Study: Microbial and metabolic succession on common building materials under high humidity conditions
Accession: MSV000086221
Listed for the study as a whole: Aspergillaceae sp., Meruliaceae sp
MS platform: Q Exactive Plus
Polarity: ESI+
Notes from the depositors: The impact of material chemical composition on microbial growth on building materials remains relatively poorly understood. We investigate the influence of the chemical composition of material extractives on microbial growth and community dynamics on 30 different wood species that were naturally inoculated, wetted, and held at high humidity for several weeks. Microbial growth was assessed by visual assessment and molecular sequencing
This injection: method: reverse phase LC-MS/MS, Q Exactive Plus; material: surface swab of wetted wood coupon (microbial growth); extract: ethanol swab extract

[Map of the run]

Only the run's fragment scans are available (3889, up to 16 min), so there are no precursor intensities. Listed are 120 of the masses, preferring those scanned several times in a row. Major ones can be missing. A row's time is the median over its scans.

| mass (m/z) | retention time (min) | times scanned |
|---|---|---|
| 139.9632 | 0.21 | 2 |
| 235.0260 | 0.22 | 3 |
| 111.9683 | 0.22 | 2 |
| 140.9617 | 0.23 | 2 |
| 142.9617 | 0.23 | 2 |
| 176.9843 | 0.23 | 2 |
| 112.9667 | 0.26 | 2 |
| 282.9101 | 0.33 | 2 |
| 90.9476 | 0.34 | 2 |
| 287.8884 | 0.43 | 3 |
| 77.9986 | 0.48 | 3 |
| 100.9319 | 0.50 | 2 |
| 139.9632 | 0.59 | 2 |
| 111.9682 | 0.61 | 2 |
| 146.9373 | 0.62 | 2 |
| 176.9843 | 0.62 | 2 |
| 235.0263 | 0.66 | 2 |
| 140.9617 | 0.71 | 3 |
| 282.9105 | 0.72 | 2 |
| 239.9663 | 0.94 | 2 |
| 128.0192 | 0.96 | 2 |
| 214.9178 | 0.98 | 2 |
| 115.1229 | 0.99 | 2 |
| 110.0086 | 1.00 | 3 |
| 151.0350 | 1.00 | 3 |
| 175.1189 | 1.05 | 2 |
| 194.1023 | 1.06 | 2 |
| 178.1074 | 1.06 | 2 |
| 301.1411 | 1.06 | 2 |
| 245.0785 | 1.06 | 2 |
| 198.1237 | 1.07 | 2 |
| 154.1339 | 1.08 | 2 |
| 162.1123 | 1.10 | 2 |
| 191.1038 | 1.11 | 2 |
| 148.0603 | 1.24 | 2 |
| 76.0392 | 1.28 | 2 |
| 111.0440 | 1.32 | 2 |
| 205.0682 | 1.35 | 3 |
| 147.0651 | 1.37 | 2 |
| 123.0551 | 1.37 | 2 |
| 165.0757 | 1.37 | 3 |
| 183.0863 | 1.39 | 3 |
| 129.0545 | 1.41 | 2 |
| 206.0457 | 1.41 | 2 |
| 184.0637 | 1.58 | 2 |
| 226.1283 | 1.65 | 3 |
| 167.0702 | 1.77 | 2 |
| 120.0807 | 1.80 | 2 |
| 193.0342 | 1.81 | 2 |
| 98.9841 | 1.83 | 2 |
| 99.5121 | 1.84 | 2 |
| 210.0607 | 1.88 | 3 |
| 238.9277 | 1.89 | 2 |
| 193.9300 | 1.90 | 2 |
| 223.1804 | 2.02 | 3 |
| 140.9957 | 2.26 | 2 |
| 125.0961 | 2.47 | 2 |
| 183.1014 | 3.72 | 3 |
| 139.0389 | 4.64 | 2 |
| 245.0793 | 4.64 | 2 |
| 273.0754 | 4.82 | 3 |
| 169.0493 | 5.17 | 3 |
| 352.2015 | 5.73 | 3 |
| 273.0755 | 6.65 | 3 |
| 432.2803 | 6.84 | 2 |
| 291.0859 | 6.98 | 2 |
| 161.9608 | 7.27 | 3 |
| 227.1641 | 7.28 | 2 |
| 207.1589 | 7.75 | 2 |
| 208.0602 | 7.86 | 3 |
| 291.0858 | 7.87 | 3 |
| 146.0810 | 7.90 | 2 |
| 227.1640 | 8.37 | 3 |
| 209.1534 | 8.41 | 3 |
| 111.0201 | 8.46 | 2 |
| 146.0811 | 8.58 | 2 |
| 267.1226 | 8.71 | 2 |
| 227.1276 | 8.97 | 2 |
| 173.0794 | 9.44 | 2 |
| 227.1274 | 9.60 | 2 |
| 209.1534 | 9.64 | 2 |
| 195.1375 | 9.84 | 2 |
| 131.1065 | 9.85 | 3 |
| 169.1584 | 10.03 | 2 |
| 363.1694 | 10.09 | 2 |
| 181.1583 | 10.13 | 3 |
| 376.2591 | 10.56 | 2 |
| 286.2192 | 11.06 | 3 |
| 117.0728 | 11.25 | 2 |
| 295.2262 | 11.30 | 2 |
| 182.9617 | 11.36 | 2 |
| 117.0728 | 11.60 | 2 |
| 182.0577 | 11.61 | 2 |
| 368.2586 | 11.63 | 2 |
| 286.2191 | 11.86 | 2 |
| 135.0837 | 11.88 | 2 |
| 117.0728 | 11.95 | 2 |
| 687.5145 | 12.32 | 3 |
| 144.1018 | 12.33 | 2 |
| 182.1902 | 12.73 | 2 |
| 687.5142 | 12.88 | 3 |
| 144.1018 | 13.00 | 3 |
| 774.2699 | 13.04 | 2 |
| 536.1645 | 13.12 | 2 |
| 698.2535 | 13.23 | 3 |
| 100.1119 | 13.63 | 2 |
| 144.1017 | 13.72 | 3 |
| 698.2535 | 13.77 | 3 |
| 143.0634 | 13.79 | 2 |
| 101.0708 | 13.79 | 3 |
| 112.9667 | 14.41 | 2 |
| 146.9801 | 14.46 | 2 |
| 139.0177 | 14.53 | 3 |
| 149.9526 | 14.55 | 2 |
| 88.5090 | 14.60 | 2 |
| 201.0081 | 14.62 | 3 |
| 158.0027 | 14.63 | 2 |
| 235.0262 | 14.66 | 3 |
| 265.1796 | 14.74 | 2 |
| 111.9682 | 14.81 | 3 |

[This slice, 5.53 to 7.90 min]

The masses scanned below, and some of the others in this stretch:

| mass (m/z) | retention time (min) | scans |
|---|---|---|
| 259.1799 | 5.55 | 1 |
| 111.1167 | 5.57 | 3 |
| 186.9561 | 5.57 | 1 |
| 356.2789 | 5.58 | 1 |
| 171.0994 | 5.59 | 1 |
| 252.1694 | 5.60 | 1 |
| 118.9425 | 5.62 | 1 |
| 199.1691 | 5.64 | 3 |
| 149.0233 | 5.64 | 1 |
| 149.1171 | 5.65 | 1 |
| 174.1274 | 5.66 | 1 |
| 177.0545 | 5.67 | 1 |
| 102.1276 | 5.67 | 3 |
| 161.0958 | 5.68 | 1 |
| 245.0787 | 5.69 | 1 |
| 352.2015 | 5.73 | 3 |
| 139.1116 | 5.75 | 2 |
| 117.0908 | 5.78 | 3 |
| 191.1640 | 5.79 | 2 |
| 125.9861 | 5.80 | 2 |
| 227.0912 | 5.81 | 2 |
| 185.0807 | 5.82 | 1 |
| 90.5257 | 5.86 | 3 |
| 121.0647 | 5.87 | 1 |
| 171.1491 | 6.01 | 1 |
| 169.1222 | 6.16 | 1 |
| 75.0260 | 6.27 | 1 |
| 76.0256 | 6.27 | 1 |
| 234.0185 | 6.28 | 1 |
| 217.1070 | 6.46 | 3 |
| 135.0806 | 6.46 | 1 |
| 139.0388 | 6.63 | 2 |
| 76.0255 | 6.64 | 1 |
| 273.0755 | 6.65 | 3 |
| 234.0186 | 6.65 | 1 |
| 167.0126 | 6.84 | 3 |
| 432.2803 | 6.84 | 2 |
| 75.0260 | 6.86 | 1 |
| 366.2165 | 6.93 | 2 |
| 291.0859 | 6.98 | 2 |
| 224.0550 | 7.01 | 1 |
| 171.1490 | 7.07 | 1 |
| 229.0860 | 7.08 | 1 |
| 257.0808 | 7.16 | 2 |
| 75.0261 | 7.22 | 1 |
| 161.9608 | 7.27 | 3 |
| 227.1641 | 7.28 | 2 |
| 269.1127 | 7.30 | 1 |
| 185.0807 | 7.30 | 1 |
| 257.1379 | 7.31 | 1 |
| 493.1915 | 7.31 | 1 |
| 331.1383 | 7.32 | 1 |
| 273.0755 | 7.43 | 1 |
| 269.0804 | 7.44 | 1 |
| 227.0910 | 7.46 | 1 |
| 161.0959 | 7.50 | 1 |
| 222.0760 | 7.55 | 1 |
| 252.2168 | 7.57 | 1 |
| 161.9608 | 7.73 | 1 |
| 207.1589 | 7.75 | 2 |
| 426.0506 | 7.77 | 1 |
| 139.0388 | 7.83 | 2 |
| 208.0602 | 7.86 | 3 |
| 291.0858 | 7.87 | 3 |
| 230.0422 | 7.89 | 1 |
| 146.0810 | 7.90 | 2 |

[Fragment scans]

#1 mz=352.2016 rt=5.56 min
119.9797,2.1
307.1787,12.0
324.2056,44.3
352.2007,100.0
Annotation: Ion C21H26N3O2+, likely [M+H]+ of C21H25N3O2; structure open.
Fragment ions: 324.2056: C20H26N3O+ (CO lost); 352.2007: C21H26N3O2+ precursor
Possible structures for C21H25N3O2 [M+H]+ (probability): CC1(C)C2Nc3ccccc3C2CC23NC(=O)C4(CCCN4C2=O)CC31, p=10%; other, p=90%

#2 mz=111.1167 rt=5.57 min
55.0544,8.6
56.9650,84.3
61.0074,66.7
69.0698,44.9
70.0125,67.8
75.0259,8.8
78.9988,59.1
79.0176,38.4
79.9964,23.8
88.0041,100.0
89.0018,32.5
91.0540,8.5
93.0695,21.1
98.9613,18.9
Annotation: Ion formula probably C8H15+. Possibly formed in the source. Much of the strong signal is not assigned to this ion.

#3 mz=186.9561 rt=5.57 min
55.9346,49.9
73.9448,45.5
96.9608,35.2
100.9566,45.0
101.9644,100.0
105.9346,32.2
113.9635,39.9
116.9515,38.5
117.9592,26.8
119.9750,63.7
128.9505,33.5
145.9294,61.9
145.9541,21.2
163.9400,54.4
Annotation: Reads as inorganic or metal-containing ion.

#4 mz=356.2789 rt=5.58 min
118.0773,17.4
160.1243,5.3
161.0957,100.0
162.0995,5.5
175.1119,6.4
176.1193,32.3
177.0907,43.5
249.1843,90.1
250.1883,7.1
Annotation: Tentatively 1,4-bis(2-tert-butylperoxypropan-2-yl)benzene, CC(C)(C)OOC(C)(C)c1ccc(C(C)(C)OOC(C)(C)C)cc1 (C20H34O4, [M+NH4]+).
Fragment ions: 118.0773: C9H10+•; 161.0957: C11H13O+; 175.1119: C12H15O+; 176.1193: C12H16O+•; 177.0907: C11H13O2+
Possible structures for C20H34O4 [M+NH4]+ (probability): 1,4-bis(2-tert-butylperoxypropan-2-yl)benzene, CC(C)(C)OOC(C)(C)c1ccc(C(C)(C)OOC(C)(C)C)cc1, p=57%; other, p=43%

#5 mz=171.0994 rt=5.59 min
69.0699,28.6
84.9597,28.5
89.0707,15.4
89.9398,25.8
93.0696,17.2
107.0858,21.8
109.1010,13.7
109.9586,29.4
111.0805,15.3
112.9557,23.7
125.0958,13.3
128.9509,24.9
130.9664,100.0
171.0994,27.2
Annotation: Ion formula C7H16NaO3+; adduct and structure open. Another ion of the same compound would help confirm this. Much of the strong signal is not assigned to this ion.

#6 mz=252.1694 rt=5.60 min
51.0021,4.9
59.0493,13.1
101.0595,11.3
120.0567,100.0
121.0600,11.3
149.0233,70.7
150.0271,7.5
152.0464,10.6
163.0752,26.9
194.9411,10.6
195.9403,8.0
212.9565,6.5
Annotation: By mass alone: 101.0595 C5H9O2+, 59.0493 C3H7O+.

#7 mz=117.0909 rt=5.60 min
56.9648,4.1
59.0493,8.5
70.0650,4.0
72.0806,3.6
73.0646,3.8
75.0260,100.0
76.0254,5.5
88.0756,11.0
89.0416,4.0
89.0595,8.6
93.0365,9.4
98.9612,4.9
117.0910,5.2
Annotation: Ion formula C6H13O2+; adduct and structure open. Another ion of the same compound would help confirm this. Much of the strong signal is not assigned to this ion.

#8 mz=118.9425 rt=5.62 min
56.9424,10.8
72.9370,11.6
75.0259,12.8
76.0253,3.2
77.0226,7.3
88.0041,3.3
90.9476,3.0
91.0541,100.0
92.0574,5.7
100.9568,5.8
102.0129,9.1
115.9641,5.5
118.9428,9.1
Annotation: Neutral losses: CH2O2 to 72.9370.

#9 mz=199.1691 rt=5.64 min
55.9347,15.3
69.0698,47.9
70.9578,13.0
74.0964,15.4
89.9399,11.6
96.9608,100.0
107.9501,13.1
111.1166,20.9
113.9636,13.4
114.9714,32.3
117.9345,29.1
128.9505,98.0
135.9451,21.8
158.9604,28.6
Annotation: Ion formula probably C12H23O2+. Much of the strong signal is not assigned to this ion.

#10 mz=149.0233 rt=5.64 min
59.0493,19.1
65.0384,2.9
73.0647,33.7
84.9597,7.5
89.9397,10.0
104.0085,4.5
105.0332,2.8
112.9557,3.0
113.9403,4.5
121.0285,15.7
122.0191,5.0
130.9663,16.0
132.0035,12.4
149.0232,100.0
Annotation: Ion formula probably C8H5O3+. Possibly formed in the source.

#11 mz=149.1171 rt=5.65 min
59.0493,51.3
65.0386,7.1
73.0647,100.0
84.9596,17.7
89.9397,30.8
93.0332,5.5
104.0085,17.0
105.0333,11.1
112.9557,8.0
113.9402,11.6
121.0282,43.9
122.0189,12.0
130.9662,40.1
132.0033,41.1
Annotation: Ion C7H17O3+, likely [M+H]+ of C7H16O3; structure open.

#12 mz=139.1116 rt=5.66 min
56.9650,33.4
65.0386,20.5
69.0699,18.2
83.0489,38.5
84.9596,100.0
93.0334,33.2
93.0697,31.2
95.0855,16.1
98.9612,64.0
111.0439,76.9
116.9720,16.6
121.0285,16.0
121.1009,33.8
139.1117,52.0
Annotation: Ion formula C9H15O+; adduct and structure open. Much of the strong signal is not assigned to this ion.

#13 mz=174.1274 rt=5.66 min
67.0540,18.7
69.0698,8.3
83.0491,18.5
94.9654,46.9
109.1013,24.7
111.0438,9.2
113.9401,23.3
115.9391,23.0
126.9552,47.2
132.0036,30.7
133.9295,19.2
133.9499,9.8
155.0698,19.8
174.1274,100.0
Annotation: Ion formula probably C12H16N+. A better scan would help confirm this. Much of the strong signal is not assigned to this ion.

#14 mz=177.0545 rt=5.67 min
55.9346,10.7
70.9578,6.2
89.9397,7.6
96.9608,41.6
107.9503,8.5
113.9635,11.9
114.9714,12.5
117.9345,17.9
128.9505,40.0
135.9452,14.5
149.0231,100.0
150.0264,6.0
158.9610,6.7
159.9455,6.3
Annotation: Tentatively Monoethyl phthalate, CCOC(=O)c1ccccc1C(=O)O (C10H10O4, [M+H-H2O]+). Much of the strong signal is not assigned to this ion.

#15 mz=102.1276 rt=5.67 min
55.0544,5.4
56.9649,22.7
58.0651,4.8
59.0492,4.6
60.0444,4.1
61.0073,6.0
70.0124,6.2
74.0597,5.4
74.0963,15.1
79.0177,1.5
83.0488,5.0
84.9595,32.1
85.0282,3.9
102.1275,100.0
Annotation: Ion formula C6H16N+; adduct and structure open.

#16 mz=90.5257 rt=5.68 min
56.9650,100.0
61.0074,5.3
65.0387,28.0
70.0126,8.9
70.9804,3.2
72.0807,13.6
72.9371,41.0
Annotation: No confident match or formula.

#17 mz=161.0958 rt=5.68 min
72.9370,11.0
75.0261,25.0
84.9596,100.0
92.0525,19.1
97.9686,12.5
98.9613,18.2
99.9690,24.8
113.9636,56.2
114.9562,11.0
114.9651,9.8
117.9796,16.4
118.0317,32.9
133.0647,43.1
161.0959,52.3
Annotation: Ion formula probably C11H13O+. This spectrum alone may not be enough to confirm it. Much of the strong signal is not assigned to this ion.

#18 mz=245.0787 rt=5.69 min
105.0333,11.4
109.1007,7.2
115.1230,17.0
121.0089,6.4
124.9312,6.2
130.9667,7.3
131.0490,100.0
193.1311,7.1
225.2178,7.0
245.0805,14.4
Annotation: Ion formula probably C14H13O4+.
Fragment ions: 105.0333: C7H5O+; 131.0490: C9H7O+; 245.0805: C14H13O4+ precursor

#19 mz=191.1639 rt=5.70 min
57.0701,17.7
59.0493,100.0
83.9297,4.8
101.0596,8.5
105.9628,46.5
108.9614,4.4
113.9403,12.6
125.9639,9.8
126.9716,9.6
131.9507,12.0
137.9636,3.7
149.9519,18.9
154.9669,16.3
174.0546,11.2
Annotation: Ion C10H23O3+, likely [M+H]+ of C10H22O3; structure open. Likely class: Organooxygen compounds.
Fragment ions: 57.0701: C4H9+; 59.0493: C3H7O+; 101.0596: C5H9O2+
Possible structures for C10H22O3 [M+H]+ (probability): 1-(1-butoxypropan-2-yloxy)propan-2-ol, CCCCOCC(C)OCC(C)O, p=18%; 2-(2-butoxypropoxy)propan-1-ol, CCCCOC(C)COC(C)CO, p=5%; other, p=77%

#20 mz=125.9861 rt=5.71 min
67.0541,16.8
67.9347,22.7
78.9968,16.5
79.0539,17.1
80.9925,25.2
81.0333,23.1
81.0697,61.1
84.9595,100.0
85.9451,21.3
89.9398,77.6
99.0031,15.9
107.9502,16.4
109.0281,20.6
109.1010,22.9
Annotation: Unknown.

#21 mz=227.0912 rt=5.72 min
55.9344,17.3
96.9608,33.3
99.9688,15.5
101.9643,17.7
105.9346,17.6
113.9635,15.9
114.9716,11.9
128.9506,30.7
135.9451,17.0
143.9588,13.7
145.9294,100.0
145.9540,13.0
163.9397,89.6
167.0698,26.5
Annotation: Ion C11H15O5+, likely [M+H]+ of C11H14O5; structure open. Much of the strong signal is not assigned to this ion.

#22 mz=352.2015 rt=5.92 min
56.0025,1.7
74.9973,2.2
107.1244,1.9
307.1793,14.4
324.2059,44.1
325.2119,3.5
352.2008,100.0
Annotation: Ion C21H26N3O2+, likely [M+H]+ of C21H25N3O2; structure open.
Fragment ions: 307.1793: C20H23N2O+ (CH3NO lost); 324.2059: C20H26N3O+ (CO lost); 352.2008: C21H26N3O2+ precursor
Possible structures for C21H25N3O2 [M+H]+ (probability): CC1(C)C2CC34CCCN3CC2(CC12C(=O)Nc1ccccc12)NC4=O, p=36%; CC1(C)C2=Nc3ccccc3C2(O)CC23CN4CCCC4(CC21)C(=O)N3, p=7%; CC1(C)c2[nH]c3ccccc3c2CC23CN4CC(O)CC4(CC21)C(=O)N3 (in silico), p=3%; other, p=54%

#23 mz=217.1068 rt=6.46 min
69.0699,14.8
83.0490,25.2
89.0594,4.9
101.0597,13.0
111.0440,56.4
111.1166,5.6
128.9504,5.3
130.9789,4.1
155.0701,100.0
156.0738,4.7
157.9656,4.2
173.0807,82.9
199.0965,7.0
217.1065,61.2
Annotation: Tentatively Lactone G (AA-DEG), O=C1CCCCC(=O)OCCOCCO1 (C10H16O5, [M+H]+).
Fragment ions: 69.0699: C5H9+; 83.0490: C5H7O+; 89.0594: C4H9O2+; 101.0597: C5H9O2+; 111.0440: C6H7O2+; 111.1166: C8H15+; 155.0701: C8H11O3+ (C2H6O2 lost); 173.0807: C8H13O4+ (C2H4O lost); 199.0965: C10H15O4+ (H2O lost); 217.1065: C10H17O5+ precursor
Possible structures for C10H16O5 [M+H]+ (probability): Lactone G (AA-DEG), O=C1CCCCC(=O)OCCOCCO1, p=61%; other, p=39%

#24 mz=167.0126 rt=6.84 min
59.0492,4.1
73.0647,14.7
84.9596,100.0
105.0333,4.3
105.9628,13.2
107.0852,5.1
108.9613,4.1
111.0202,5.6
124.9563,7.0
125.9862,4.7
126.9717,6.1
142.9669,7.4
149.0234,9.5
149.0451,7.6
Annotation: Unassigned.

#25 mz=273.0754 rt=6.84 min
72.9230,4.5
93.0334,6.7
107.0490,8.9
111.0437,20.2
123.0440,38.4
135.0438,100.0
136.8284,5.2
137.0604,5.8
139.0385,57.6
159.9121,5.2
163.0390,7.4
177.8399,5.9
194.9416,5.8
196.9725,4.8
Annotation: Ion C15H13O5+, likely [M+H]+ of C15H12O5; structure open.
Fragment ions: 93.0334: C6H5O+; 107.0490: C7H7O+; 111.0437: C6H7O2+; 123.0440: C7H7O2+; 135.0438: C8H7O2+; 137.0604: C8H9O2+; 139.0385: C7H7O3+; 163.0390: C9H7O3+

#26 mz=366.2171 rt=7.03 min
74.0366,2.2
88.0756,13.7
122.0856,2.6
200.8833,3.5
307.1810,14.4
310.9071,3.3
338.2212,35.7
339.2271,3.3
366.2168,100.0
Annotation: Ion C22H28N3O2+, likely [M+H]+ of C22H27N3O2; structure open.
Fragment ions: 88.0756: C4H10NO+; 307.1810: C20H23N2O+ (C2H5NO lost); 338.2212: C21H28N3O+ (CO lost); 366.2168: C22H28N3O2+ precursor

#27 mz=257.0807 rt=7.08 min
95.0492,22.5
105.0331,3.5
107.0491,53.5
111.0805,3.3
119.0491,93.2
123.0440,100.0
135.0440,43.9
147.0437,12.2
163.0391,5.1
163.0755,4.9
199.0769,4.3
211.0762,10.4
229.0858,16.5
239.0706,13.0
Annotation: Ion C15H13O4+, likely [M+H]+ of C15H12O4; structure open.
Fragment ions: 95.0492: C6H7O+; 107.0491: C7H7O+; 119.0491: C8H7O+; 123.0440: C7H7O2+; 135.0440: C8H7O2+; 147.0437: C9H7O2+; 163.0391: C9H7O3+ (C6H6O lost); 229.0858: C14H13O3+ (CO lost); 239.0706: C15H11O3+ (H2O lost)

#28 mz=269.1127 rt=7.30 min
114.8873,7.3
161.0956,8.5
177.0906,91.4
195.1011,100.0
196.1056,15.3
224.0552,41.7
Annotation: Ion formula probably C12H17N2O5+.
Fragment ions: 161.0956: C11H13O+; 177.0906: C11H13O2+ (CH4N2O3 lost); 195.1011: C11H15O3+ (CH2N2O2 lost); 224.0552: C10H10NO5+ (C2H7N lost)

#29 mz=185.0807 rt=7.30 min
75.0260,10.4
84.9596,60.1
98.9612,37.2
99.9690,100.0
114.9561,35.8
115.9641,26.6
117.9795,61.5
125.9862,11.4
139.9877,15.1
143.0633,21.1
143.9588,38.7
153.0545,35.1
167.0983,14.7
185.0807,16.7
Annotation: Ion formula C9H13O4+; adduct and structure open. A better scan would help confirm this. Much of the strong signal is not assigned to this ion.

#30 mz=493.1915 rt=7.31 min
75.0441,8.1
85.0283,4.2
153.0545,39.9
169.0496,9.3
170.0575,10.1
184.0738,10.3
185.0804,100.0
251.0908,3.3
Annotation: Ion formula C21H33O13+; adduct and structure open.
Fragment ions: 75.0441: C3H7O2+; 85.0283: C4H5O2+; 153.0545: C8H9O3+; 169.0496: C8H9O4+; 170.0575: C8H10O4+•; 185.0804: C9H13O4+

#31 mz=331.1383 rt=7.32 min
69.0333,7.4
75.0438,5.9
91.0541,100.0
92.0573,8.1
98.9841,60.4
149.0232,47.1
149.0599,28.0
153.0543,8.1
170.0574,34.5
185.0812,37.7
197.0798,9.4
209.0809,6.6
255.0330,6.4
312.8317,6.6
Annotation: Ion formula probably C15H23O8+. A better scan would help confirm this.
Fragment ions: 69.0333: C4H5O+; 75.0438: C3H7O2+; 91.0541: C7H7+; 149.0232: C8H5O3+; 149.0599: C9H9O2+; 153.0543: C8H9O3+; 170.0574: C8H10O4+•; 185.0812: C9H13O4+; 197.0798: C10H13O4+; 209.0809: C11H13O4+

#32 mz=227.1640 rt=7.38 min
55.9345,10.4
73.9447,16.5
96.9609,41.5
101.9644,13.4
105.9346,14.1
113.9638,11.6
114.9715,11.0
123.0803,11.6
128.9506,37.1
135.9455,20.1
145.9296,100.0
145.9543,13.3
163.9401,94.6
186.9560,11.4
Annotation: Reads as inorganic or metal-containing ion.

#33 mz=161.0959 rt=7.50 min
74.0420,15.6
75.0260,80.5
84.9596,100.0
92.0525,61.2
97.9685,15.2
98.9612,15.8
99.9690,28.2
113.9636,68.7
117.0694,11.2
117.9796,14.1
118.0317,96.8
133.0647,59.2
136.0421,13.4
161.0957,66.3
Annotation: Ion formula probably C11H13O+. Another ion of the same compound would help confirm this. Much of the strong signal is not assigned to this ion.

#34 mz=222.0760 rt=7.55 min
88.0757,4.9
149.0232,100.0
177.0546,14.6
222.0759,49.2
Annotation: Ion formula C11H12NO4+; adduct and structure open.
Fragment ions: 149.0232: C8H5O3+ (C3H7NO lost); 177.0546: C10H9O3+ (CH3NO lost); 222.0759: C11H12NO4+ precursor

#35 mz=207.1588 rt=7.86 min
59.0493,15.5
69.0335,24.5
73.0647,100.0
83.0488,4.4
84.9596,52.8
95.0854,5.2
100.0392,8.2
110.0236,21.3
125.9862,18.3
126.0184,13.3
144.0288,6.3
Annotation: Ion C10H23O4+, likely [M+H]+ of C10H22O4; structure open.
Fragment ions: 59.0493: C3H7O+; 69.0335: C4H5O+; 73.0647: C4H9O+; 83.0488: C5H7O+; 95.0854: C7H11+
Possible structures for C10H22O4 [M+H]+ (probability): COCC(C)OCC(C)OCC(C)O, p=23%; 2-[2-(2-methoxypropoxy)propoxy]propan-1-ol, COC(C)COC(C)COC(C)CO, p=4%; 1-[2-(2-methoxypropoxy)propoxy]propan-2-ol, COC(C)COC(C)COCC(C)O, p=3%; other, p=70%

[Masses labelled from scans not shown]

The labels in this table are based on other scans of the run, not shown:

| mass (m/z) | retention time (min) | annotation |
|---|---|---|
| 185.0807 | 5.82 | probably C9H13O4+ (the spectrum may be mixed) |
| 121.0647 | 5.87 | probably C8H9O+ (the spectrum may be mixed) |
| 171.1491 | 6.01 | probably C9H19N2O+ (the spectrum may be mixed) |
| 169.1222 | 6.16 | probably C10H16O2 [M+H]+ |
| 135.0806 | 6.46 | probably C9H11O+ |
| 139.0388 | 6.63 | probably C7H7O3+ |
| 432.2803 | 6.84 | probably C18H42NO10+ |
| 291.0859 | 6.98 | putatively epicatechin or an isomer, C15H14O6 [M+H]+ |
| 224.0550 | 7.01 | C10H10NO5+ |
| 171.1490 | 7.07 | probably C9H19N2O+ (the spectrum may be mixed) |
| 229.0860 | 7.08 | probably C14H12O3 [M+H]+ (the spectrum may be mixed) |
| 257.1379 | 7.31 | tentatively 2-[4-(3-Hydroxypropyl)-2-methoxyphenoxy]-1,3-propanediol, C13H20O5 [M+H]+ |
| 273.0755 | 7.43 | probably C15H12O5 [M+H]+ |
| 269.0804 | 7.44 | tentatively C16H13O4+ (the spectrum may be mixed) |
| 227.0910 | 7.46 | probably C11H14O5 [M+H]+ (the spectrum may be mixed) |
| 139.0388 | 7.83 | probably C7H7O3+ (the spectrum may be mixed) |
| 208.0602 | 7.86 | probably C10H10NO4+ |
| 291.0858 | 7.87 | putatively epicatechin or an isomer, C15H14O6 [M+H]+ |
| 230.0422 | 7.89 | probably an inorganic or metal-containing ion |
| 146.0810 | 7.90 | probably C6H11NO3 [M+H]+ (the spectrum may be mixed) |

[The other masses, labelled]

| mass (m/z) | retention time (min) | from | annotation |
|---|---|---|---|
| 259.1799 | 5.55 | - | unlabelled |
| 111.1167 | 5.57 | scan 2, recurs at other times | tentatively C8H15+ (the spectrum may be mixed) (perhaps background, or a peak's tail) |
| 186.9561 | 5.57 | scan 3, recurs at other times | probably an inorganic or metal-containing ion (perhaps background, or a peak's tail) |
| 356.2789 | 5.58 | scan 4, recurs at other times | tentatively 1,4-bis(2-tert-butylperoxypropan-2-yl)benzene, C20H34O4 [M+NH4]+, usually a lab contaminant (perhaps background, or a peak's tail) |
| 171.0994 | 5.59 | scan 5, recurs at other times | probably C7H16NaO3+ (the spectrum may be mixed) (perhaps background, or a peak's tail) |
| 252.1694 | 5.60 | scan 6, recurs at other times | unlabelled (perhaps background, or a peak's tail) |
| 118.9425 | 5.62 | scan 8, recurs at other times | unlabelled (perhaps background, or a peak's tail) |
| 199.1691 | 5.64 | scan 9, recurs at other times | tentatively C12H23O2+ (the spectrum may be mixed) (perhaps background, or a peak's tail) |
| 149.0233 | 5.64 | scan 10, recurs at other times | tentatively C8H5O3+ (perhaps background, or a peak's tail) |
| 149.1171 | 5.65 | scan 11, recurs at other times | probably C7H16O3 [M+H]+ (perhaps background, or a peak's tail) |
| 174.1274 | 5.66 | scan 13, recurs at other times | tentatively C12H16N+ (the spectrum may be mixed) (perhaps background, or a peak's tail) |
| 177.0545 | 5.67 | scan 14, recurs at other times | tentatively Monoethyl phthalate, C10H10O4 [M+H-H2O]+ (the spectrum may be mixed), usually a lab contaminant (perhaps background, or a peak's tail) |
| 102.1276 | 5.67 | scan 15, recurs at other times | probably C6H16N+ (perhaps background, or a peak's tail) |
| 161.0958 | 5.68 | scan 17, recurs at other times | tentatively C11H13O+ (the spectrum may be mixed) (perhaps background, or a peak's tail) |
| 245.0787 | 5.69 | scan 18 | tentatively C14H13O4+ |
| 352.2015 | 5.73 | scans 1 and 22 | probably C21H25N3O2 [M+H]+ |
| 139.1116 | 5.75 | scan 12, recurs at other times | probably C9H15O+ (the spectrum may be mixed) (perhaps background, or a peak's tail) |
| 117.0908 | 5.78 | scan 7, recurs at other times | probably C6H13O2+ (the spectrum may be mixed) (perhaps background, or a peak's tail) |
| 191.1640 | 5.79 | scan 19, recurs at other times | probably C10H22O3 [M+H]+ (perhaps background, or a peak's tail) |
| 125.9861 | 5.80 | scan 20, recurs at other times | unlabelled (perhaps background, or a peak's tail) |
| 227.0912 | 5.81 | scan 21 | probably C11H14O5 [M+H]+ (the spectrum may be mixed) |
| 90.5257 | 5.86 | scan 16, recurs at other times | unlabelled (perhaps background, or a peak's tail) |
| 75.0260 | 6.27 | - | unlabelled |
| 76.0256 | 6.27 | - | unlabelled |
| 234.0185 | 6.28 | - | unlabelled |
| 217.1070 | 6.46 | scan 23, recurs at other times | tentatively Lactone G (AA-DEG), C10H16O5 [M+H]+, usually a lab contaminant (perhaps background, or a peak's tail) |
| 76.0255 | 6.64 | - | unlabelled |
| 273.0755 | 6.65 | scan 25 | probably C15H12O5 [M+H]+ |
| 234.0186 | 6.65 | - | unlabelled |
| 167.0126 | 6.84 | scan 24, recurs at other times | unlabelled (perhaps background, or a peak's tail) |
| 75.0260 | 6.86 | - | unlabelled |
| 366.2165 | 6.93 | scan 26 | probably C22H27N3O2 [M+H]+ |
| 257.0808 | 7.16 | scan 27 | probably C15H12O4 [M+H]+ |
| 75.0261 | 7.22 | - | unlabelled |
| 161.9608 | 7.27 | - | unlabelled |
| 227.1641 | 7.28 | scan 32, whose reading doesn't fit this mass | unlabelled |
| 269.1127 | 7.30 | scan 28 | tentatively C12H17N2O5+ |
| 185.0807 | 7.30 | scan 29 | probably C9H13O4+ (the spectrum may be mixed) |
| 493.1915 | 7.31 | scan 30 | C21H33O13+ |
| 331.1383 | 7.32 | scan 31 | tentatively C15H23O8+ |
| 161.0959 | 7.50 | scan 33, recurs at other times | tentatively C11H13O+ (the spectrum may be mixed) (perhaps background, or a peak's tail) |
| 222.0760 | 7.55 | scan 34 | C11H12NO4+ |
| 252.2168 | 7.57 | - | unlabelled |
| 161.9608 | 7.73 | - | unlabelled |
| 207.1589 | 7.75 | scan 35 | probably C10H22O4 [M+H]+ |
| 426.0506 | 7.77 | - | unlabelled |